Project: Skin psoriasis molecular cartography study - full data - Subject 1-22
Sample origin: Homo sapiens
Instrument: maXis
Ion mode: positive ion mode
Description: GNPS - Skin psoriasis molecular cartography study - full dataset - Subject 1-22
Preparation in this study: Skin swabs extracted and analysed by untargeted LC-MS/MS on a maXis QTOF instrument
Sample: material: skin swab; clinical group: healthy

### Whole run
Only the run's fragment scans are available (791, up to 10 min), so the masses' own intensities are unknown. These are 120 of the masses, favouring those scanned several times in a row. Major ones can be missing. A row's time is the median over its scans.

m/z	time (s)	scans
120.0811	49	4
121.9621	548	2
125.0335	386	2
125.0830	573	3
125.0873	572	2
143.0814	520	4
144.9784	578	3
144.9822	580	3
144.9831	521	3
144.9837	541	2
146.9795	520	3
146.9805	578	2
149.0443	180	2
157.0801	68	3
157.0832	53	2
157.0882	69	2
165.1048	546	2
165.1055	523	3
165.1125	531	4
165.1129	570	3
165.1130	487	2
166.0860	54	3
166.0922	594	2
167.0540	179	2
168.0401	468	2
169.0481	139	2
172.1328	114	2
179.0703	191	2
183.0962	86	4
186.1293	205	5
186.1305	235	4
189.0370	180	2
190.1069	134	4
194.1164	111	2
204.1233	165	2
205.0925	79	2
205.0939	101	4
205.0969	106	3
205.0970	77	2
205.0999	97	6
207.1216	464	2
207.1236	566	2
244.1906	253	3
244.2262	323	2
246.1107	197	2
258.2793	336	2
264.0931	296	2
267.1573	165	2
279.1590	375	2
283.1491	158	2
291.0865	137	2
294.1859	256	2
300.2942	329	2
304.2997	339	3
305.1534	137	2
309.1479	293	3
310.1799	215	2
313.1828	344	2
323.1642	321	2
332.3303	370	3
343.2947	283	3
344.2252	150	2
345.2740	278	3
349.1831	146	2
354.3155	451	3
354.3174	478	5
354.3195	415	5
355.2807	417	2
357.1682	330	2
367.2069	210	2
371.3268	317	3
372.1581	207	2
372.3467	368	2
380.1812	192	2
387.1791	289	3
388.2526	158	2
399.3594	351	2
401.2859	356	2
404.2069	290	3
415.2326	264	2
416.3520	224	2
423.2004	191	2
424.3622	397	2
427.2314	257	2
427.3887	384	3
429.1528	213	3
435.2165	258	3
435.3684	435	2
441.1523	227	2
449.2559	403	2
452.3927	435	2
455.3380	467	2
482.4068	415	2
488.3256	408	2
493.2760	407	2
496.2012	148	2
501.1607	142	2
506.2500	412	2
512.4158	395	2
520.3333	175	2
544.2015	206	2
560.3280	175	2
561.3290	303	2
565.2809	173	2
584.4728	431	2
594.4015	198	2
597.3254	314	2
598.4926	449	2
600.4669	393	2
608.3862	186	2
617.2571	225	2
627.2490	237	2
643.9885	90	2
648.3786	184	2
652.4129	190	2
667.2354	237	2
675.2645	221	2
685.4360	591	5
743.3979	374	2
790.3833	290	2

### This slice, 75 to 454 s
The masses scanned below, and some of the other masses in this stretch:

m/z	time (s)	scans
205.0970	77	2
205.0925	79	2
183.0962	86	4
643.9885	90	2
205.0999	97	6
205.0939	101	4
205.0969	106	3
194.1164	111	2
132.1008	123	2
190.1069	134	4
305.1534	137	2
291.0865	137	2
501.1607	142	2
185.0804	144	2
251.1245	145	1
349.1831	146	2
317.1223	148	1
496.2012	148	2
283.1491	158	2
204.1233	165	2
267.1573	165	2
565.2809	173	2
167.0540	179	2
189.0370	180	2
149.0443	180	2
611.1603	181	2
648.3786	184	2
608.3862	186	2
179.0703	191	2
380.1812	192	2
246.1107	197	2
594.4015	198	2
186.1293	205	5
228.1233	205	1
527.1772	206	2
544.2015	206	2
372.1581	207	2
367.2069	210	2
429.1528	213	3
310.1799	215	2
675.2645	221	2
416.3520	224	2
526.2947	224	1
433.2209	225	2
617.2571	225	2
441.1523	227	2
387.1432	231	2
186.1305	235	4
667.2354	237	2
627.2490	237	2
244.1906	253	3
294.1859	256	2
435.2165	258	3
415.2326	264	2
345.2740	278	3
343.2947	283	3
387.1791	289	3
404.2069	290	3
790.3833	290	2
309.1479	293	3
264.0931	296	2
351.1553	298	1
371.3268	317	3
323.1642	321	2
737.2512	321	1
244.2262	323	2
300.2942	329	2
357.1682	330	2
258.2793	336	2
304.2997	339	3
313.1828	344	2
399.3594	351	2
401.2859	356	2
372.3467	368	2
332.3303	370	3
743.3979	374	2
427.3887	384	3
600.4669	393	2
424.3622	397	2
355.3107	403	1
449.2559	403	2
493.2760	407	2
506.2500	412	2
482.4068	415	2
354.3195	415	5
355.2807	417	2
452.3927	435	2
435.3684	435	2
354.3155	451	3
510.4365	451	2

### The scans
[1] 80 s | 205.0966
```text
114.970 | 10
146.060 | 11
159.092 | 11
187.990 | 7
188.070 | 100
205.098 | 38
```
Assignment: Ion C11H13N2O2+, likely [M+H]+ of C11H12N2O2; structure open. Confidence 0.87.
Peak assignments: 205.098 = C11H13N2O2+ (precursor); 188.070 = C11H10NO2+ loss of NH3; 159.092 = C10H11N2+ loss of CH2O2; 146.060 = C9H8NO+ loss of C2H5NO
Candidates for C11H12N2O2 [M+H]+, with the chance of each: 2-(1H-indol-3-ylmethylamino)acetic acid, O=C(O)CNCc1c[nH]c2ccccc12 0.28; Tryptophan, NC(Cc1c[nH]c2ccccc12)C(=O)O 0.06; other 0.66

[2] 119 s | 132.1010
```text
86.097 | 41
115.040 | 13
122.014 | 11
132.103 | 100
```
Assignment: Ion C6H14NO2+, likely [M+H]+ of C6H13NO2; structure open. Confidence 0.93.
Peak assignments: 132.103 = C6H14NO2+ (precursor); 86.097 = C5H12N+ loss of CH2O2

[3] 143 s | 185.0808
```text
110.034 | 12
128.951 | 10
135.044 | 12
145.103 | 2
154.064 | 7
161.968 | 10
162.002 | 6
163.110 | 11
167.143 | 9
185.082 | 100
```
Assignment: [M+H]+ of C9H12O4; best candidate, uncertain: Vanylglycol, COc1cc(C(O)CO)ccc1O.

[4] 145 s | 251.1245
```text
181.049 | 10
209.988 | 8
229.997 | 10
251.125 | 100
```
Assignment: Ion formula probably C12H20NaO4+. This scan alone may not settle the call.

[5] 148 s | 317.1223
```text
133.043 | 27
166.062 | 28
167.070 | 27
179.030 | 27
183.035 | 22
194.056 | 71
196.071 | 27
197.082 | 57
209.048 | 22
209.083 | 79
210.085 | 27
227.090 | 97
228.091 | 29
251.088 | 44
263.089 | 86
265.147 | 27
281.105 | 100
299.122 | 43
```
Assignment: Ion formula probably C14H21O8+. Some main peaks are unassigned, so the spectrum may be mixed.

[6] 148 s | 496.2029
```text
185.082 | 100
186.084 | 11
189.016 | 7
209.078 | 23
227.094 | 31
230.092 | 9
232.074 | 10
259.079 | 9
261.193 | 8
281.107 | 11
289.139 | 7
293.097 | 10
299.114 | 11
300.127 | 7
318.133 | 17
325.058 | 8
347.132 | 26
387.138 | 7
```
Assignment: Ion formula C20H34NO13+; adduct and structure open. Confidence 0.97.
Peak assignments: 347.132 = C15H23O9+; 318.133 = C17H20NO5+; 300.127 = C10H22NO9+; 299.114 = C14H19O7+; 259.079 = C11H15O7+; 232.074 = C16H10NO+; 227.094 = C14H13NO2+•; 185.082 = C9H13O4+

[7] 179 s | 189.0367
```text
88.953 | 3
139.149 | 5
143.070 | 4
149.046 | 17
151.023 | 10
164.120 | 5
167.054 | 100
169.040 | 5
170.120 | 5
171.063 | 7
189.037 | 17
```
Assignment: Reads as siloxane background ion. Confidence 0.95.

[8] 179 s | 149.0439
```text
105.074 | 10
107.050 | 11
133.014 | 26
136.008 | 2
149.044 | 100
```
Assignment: Ion formula probably C5H9O5+. Another ion of the same compound would help confirm this. Confidence 0.68.
Peak assignments: 149.044 = C5H9O5+ (precursor); 133.014 = C4H5O5+ loss of CH4

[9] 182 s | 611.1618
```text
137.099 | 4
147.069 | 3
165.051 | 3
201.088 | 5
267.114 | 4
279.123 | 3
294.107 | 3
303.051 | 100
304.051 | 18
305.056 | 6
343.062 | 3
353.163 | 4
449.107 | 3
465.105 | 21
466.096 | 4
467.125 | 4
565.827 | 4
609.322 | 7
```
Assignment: Ion formula C27H31O16+; adduct and structure open. Confidence 1.00. Class: Flavonoids.
Peak assignments: 465.105 = C21H21O12+; 303.051 = C15H11O7+

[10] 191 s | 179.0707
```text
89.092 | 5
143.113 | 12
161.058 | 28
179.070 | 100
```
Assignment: Ion C10H11O3+, likely [M+H]+ of C10H10O3; structure open. Confidence 0.92.
Peak assignments: 179.070 = C10H11O3+ (precursor); 161.058 = C10H9O2+ loss of H2O
Candidates for C10H10O3 [M+H]+, with the chance of each: 2-Methoxycinnamic acid, COc1ccccc1C=CC(=O)O 0.11; other 0.89

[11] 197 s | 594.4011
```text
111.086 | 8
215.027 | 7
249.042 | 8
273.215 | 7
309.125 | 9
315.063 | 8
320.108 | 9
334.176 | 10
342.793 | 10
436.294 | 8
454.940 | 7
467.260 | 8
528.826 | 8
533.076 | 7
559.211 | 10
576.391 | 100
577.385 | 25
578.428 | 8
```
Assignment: Ion formula probably C33H56NO8+. Confidence 0.59.
Peak assignments: 576.391 = C33H54NO7+ loss of H2O; 467.260 = C25H39O8+; 436.294 = C21H42NO8+; 309.125 = C23H17O+

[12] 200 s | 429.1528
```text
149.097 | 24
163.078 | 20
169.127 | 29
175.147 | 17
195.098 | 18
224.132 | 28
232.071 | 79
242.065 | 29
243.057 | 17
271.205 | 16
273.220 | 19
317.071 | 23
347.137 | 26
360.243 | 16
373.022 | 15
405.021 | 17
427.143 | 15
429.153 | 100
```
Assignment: Ion formula probably C21H26NaO8+. This scan alone may not settle the call. Some main peaks are unassigned, so the spectrum may be mixed.

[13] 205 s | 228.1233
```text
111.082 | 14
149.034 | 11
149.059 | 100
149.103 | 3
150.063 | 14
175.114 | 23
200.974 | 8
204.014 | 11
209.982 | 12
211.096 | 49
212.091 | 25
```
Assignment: Ion formula C11H18NO4+; adduct and structure open. Confidence 0.93.
Peak assignments: 212.091 = C10H14NO4+ loss of CH4; 211.096 = C11H15O4+ loss of NH3; 149.059 = C9H9O2+

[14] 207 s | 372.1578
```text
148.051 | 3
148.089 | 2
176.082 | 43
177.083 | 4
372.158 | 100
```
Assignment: Trazodone, O=c1n(CCCN2CCN(c3cccc(Cl)c3)CC2)nc2ccccn12; C19H22ClN5O, [M+H]+. No standard was run. Confidence 0.99.
Peak assignments: 372.158 = C19H23ClN5O+ (precursor); 176.082 = C9H10N3O+ from *CCCn1nc2ccccn2c1=O; 148.051 = C7H6N3O+ from *Cn1nc2ccccn2c1=O
Candidates for C19H22ClN5O [M+H]+, with the chance of each: Trazodone, O=c1n(CCCN2CCN(c3cccc(Cl)c3)CC2)nc2ccccn12 0.99; other 0.01

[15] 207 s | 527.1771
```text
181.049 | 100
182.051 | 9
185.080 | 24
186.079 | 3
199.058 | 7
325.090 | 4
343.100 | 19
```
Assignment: Tentatively COc1cc(C(=O)OCC2OC(Oc3cc(OC)c(OC)c(OC)c3)C(O)C(O)C2O)cc(OC)c1O or a related isomer (C24H30O13, [M+H]+). Confidence 0.52. Class: Tannins.
Peak assignments: 343.100 = C15H19O9+; 325.090 = C15H17O8+; 185.080 = C9H13O4+; 181.049 = C9H9O4+
Candidates for C24H30O13 [M+H]+, with the chance of each: COc1cc(C(=O)OCC2OC(Oc3cc(OC)c(OC)c(OC)c3)C(O)C(O)C2O)cc(OC)c1O 0.12; COc1cc(OC)c(OC2OC(COC(=O)c3cc(OC)c(O)c(OC)c3)C(O)C(O)C2O)c(OC)c1 (in silico) 0.04; other 0.84

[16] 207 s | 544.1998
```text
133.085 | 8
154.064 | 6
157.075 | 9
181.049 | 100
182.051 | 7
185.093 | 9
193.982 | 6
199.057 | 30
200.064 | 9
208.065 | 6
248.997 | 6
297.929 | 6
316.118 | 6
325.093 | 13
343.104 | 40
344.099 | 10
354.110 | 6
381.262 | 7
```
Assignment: Appears at about the same time as scan 15, and the two masses fit one molecule, C24H30O13, as [M+H]+ there and [M+NH4]+ here. The ion is then C24H34NO13+.
Peak assignments: 344.099 = C14H18NO9+; 343.104 = C15H19O9+; 325.093 = C15H17O8+; 316.118 = C17H18NO5+; 181.049 = C9H9O4+; 154.064 = C11H8N+; 133.085 = C6H13O3+
Candidates for C24H30O13 [M+NH4]+, with the chance of each: COc1cc(C(=O)OCC2OC(Oc3cc(OC)c(OC)c(OC)c3)C(O)C(O)C2O)cc(OC)c1O 0.33; other 0.67

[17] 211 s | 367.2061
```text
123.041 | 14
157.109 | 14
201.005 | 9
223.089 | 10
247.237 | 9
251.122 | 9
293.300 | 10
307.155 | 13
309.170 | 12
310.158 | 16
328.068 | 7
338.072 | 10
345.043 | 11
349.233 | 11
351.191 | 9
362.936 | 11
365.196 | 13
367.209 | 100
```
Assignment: Ion formula probably C18H32NaO6+. This scan alone may not settle the call.

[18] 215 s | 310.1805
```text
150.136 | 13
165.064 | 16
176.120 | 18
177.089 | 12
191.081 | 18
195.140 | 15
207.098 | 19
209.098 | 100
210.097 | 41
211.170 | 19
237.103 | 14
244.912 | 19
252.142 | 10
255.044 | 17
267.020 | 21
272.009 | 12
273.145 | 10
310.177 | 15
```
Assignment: Ion formula probably C20H24NO2+. This scan alone may not settle the call. Some main peaks are unassigned, so the spectrum may be mixed.

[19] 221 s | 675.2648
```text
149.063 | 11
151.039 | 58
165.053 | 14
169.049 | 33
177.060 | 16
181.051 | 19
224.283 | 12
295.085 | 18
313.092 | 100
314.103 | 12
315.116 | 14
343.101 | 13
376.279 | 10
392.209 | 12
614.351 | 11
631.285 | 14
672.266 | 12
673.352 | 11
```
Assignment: Ion formula probably C34H43O14+. Confidence 0.90.
Peak assignments: 343.101 = C15H19O9+; 315.116 = C25H15+; 313.092 = C14H17O8+; 181.051 = C9H9O4+; 169.049 = C8H9O4+; 151.039 = C8H7O3+
Candidates for C34H42O14 [M+H]+, with the chance of each: COc1cc(CC(CO)C(CO)Cc2ccc(OC3OC(COC(=O)c4ccc(O)c(OC)c4)C(O)C(O)C3O)c(OC)c2)ccc1O 0.14; other 0.86

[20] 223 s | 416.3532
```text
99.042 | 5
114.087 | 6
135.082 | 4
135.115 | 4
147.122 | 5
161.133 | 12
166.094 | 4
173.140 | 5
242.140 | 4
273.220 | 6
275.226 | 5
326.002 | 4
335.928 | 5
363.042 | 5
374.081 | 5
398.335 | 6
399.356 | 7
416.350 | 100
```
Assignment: [M+H]+ of C27H45NO2; best candidate, uncertain: Tomatidine, CC1CCC2(NC1)OC1CC3C4CCC5CC(O)CCC5(C)C4CCC3(C)C1C2C.

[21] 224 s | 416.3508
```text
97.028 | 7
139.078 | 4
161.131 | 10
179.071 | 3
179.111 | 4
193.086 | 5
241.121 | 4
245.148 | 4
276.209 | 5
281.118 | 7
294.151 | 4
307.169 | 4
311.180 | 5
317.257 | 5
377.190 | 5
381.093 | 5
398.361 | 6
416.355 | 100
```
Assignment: Ion formula probably C27H46NO2+.

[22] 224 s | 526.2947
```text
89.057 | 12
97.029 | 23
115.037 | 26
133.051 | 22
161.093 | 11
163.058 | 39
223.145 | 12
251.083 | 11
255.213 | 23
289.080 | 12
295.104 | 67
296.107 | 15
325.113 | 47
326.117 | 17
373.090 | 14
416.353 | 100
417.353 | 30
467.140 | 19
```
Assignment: Fragments with one fitting formula: 97.029 C5H5O2+.

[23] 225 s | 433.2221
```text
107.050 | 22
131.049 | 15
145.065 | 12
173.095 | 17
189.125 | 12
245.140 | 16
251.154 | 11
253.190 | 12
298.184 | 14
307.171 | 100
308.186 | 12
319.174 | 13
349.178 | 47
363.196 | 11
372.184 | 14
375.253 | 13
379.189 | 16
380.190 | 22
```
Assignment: Ion formula probably C24H33O7+. Confidence 0.59.
Peak assignments: 379.189 = C24H27O4+ loss of 3 H2O; 349.178 = C23H25O3+; 319.174 = C15H27O7+; 307.171 = C21H23O2+; 245.140 = C12H21O5+; 173.095 = C12H13O+; 145.065 = C10H9O+; 131.049 = C9H7O+; 107.050 = C7H7O+
Candidates for C24H32O7 [M+H]+, with the chance of each: CCOC(=O)OC1(C(=O)CO)CCC2C3CCC4=CC(=O)C=CC4(C)C3C(O)CC21C 0.21; CCOC(=O)OCC(=O)C1(O)CCC2C3CCC4=CC(=O)C=CC4(C)C3C(O)CC21C 0.05; other 0.74

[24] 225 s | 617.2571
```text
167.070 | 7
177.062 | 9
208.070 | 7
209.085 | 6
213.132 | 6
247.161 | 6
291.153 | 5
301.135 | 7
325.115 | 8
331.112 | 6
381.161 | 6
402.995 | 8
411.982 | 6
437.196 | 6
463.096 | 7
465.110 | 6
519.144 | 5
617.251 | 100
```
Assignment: Ion formula probably C30H42NaO12+. This scan alone may not settle the call.

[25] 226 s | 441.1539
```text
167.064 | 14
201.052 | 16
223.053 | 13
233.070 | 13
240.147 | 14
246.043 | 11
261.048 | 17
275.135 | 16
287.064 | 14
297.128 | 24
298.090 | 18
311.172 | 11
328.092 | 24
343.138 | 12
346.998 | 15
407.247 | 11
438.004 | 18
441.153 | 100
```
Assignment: Ion formula probably C22H26NaO8+. This scan alone may not settle the call.

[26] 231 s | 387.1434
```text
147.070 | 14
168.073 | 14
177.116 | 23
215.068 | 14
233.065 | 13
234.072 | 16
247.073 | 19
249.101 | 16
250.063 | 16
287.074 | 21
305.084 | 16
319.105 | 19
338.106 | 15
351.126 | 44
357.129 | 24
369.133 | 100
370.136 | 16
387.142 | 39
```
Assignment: Ion formula probably C21H23O7+. This scan alone may not settle the call.

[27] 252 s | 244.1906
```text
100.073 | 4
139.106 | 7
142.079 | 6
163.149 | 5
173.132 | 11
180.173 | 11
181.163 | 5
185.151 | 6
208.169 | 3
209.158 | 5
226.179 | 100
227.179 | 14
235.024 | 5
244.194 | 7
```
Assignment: Ion C13H26NO3+, likely [M+H]+ of C13H25NO3; structure open. This scan alone may not settle the call. Confidence 0.91.
Peak assignments: 226.179 = C13H24NO2+ loss of H2O; 173.132 = C13H17+; 163.149 = C12H19+
Candidates for C13H25NO3 [M+H]+, with the chance of each: N-Undecanoylglycine, CCCCCCCCCCC(=O)NCC(=O)O 0.33; other 0.67

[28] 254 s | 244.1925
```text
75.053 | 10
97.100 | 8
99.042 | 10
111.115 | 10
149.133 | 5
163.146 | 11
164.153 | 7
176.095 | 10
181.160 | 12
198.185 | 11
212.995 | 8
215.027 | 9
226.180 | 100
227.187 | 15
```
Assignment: Ion formula C13H26NO3+; adduct and structure open. This scan alone may not settle the call. Confidence 0.92.
Peak assignments: 226.180 = C13H24NO2+ loss of H2O; 198.185 = C12H24NO+ loss of CH2O2; 149.133 = C11H17+; 97.100 = C7H13+

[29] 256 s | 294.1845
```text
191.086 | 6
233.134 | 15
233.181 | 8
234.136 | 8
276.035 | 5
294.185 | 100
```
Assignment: Ion formula probably C20H24NO+.

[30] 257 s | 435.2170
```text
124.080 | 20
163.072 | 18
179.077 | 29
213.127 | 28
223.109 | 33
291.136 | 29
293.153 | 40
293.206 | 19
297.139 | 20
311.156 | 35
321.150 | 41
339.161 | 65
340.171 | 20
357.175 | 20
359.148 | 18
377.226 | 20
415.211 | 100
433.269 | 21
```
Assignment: [M+H]+ of C24H31FO6; probably Triamcinolone acetonide, CC1(C)OC2CC3C4CCC5=CC(=O)C=CC5(C)C4(F)C(O)CC3(C)C2(C(=O)CO)O1 or a near isomer.

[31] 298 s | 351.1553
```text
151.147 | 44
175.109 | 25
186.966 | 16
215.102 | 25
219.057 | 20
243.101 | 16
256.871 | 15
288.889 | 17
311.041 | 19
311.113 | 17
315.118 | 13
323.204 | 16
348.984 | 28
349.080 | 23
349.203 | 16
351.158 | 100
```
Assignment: Ion formula probably C20H24NaO4+. Another ion of the same compound would help confirm this.

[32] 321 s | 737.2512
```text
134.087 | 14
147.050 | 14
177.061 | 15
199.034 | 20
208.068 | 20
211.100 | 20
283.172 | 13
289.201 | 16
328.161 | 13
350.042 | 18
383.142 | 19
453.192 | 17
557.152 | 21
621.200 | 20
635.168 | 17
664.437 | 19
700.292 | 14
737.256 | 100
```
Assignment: Ion formula C40H42NaO12+; adduct and structure open. Another ion of the same compound would help confirm this.

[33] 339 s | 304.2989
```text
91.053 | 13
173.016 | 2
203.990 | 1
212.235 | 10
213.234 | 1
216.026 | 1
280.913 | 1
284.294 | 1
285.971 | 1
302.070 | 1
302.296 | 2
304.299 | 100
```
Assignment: Ion formula C21H38N+; adduct and structure open. Confidence 1.00.
Peak assignments: 304.299 = C21H38N+ (precursor); 212.235 = C14H30N+ loss of C7H8; 91.053 = C7H7+

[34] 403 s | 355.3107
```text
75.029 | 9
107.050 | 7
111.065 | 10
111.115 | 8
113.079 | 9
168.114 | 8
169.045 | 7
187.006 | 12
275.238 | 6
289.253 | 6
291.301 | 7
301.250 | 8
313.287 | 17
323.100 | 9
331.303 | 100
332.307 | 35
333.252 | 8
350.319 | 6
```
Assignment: Fragments with one fitting formula: 111.065 C4H7N4+, 107.050 C7H7O+.

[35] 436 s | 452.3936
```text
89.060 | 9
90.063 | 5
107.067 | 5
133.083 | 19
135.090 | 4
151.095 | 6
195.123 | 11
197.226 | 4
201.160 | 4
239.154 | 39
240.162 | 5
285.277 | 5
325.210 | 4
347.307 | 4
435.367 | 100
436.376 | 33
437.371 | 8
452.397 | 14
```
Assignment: Ion formula C24H54NO6+; adduct and structure open. Another ion of the same compound would help confirm this. Confidence 0.90.
Peak assignments: 452.397 = C24H54NO6+ (precursor); 435.367 = C24H51O6+ loss of NH3; 197.226 = C14H29+; 195.123 = C8H19O5+; 151.095 = C6H15O4+

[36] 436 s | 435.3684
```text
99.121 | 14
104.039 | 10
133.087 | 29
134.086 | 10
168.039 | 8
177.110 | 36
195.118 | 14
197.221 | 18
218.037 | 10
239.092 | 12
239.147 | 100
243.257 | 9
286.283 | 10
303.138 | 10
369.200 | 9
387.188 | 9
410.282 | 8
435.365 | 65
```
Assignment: Tentatively CCCCCCCCCCCCCCOCCOCCOCCOCCOCCO or a related isomer (C24H50O6, [M+H]+).

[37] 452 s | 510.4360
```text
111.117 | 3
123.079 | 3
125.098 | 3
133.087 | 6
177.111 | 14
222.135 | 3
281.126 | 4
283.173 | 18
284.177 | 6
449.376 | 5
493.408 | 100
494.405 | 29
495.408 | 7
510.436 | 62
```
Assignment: Ion formula C27H60NO7+; adduct and structure open. Confidence 0.99.
Peak assignments: 510.436 = C27H60NO7+ (precursor); 494.405 = C26H56NO7+ loss of CH4; 493.408 = C27H57O7+ loss of NH3; 283.173 = C12H27O7+

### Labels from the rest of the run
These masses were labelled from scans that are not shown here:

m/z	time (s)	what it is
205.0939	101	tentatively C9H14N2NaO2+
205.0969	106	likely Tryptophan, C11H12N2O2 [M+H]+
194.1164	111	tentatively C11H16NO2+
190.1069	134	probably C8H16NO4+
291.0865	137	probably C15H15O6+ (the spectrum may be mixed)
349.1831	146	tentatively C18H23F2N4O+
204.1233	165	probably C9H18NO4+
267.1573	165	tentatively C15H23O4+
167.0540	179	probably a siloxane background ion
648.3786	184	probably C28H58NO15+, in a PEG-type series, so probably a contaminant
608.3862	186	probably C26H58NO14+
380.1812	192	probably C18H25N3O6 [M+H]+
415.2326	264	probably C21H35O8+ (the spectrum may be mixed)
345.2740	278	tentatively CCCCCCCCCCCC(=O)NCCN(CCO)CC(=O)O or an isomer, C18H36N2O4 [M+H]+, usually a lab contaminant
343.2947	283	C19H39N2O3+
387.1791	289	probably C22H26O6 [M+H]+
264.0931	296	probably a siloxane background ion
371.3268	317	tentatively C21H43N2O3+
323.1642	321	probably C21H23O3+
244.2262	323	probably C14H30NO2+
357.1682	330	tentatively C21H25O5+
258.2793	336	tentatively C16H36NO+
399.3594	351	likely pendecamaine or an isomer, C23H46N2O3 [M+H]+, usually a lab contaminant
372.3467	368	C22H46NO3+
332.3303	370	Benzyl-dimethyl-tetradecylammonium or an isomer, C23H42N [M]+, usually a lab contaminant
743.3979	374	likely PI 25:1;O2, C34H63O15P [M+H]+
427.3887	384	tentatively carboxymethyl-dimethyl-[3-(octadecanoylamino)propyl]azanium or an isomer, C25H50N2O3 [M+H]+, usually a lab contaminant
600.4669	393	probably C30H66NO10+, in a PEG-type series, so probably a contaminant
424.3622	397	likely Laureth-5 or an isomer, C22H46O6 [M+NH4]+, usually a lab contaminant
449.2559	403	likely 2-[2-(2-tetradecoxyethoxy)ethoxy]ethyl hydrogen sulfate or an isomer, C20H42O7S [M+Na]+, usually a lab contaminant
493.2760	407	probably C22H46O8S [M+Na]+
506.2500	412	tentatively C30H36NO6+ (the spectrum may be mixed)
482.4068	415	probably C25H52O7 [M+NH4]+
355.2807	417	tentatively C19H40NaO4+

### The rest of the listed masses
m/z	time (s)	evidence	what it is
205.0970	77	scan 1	probably C11H12N2O2 [M+H]+
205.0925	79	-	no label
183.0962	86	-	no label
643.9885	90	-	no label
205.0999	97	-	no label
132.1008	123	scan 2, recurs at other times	probably C6H13NO2 [M+H]+ (perhaps background, or a peak's tail)
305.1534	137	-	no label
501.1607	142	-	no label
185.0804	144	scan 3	tentatively Vanylglycol, C9H12O4 [M+H]+
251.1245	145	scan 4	tentatively C12H20NaO4+
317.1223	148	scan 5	tentatively C14H21O8+ (the spectrum may be mixed)
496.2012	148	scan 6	C20H34NO13+
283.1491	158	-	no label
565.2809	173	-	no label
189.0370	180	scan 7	probably a siloxane background ion
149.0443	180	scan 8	tentatively C5H9O5+
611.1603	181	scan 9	C27H31O16+
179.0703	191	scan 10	probably C10H10O3 [M+H]+
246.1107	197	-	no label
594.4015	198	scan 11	tentatively C33H56NO8+
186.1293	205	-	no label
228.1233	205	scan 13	C11H18NO4+
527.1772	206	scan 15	tentatively COc1cc(C(=O)OCC2OC(Oc3cc(OC)c(OC)c(OC)c3)C(O)C(O)C2O)cc(OC)c1O or an isomer, C24H30O13 [M+H]+
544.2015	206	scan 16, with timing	probably [M+NH4]+ of the molecule that gives 527.1772 (C24H30O13)
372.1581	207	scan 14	Trazodone, C19H22ClN5O [M+H]+
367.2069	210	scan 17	tentatively C18H32NaO6+
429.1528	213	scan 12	tentatively C21H26NaO8+ (the spectrum may be mixed)
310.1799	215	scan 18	tentatively C20H24NO2+ (the spectrum may be mixed)
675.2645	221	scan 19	tentatively C34H43O14+
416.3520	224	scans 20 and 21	tentatively Tomatidine, C27H45NO2 [M+H]+
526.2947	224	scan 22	no label
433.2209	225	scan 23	tentatively C24H33O7+
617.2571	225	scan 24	tentatively C30H42NaO12+
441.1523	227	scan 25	tentatively C22H26NaO8+
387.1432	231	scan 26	tentatively C21H23O7+
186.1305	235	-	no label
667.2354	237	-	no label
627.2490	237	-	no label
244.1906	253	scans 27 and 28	probably C13H25NO3 [M+H]+
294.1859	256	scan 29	tentatively C20H24NO+
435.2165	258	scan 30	likely Triamcinolone acetonide or an isomer, C24H31FO6 [M+H]+
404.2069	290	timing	probably [M+NH4]+ of the molecule that gives 387.1791 (C22H26O6)
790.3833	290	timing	probably [2M+NH4]+ of the molecule that gives 387.1791 (C22H26O6)
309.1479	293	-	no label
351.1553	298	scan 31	tentatively C20H24NaO4+
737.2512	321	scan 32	probably C40H42NaO12+
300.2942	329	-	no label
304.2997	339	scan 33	C21H38N+
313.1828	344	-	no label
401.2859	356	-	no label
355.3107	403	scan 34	no label
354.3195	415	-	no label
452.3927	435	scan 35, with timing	probably [M+NH4]+ of the molecule that gives 435.3684 (tentatively CCCCCCCCCCCCCCOCCOCCOCCOCCOCCO or an isomer), usually a lab contaminant
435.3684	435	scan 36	tentatively CCCCCCCCCCCCCCOCCOCCOCCOCCOCCO or an isomer, C24H50O6 [M+H]+, usually a lab contaminant
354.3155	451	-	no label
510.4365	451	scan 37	C27H60NO7+, in a PEG-type series, so probably a contaminant

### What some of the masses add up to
- At 206 s, 2 masses probably come from one molecule, tentatively COc1cc(C(=O)OCC2OC(Oc3cc(OC)c(OC)c(OC)c3)C(O)C(O)C2O)cc(OC)c1O or an isomer (C24H30O13): 527.1772 [M+H]+ and 544.2015 [M+NH4]+.
- At 289 s, 3 masses probably come from one molecule, C22H26O6: 387.1791 [M+H]+, 404.2069 [M+NH4]+ and 790.3833 [2M+NH4]+.
- At 435 s, 2 masses probably come from one molecule, tentatively CCCCCCCCCCCCCCOCCOCCOCCOCCOCCO or an isomer (C24H50O6), usually a lab contaminant: 435.3684 [M+H]+ and 452.3927 [M+NH4]+.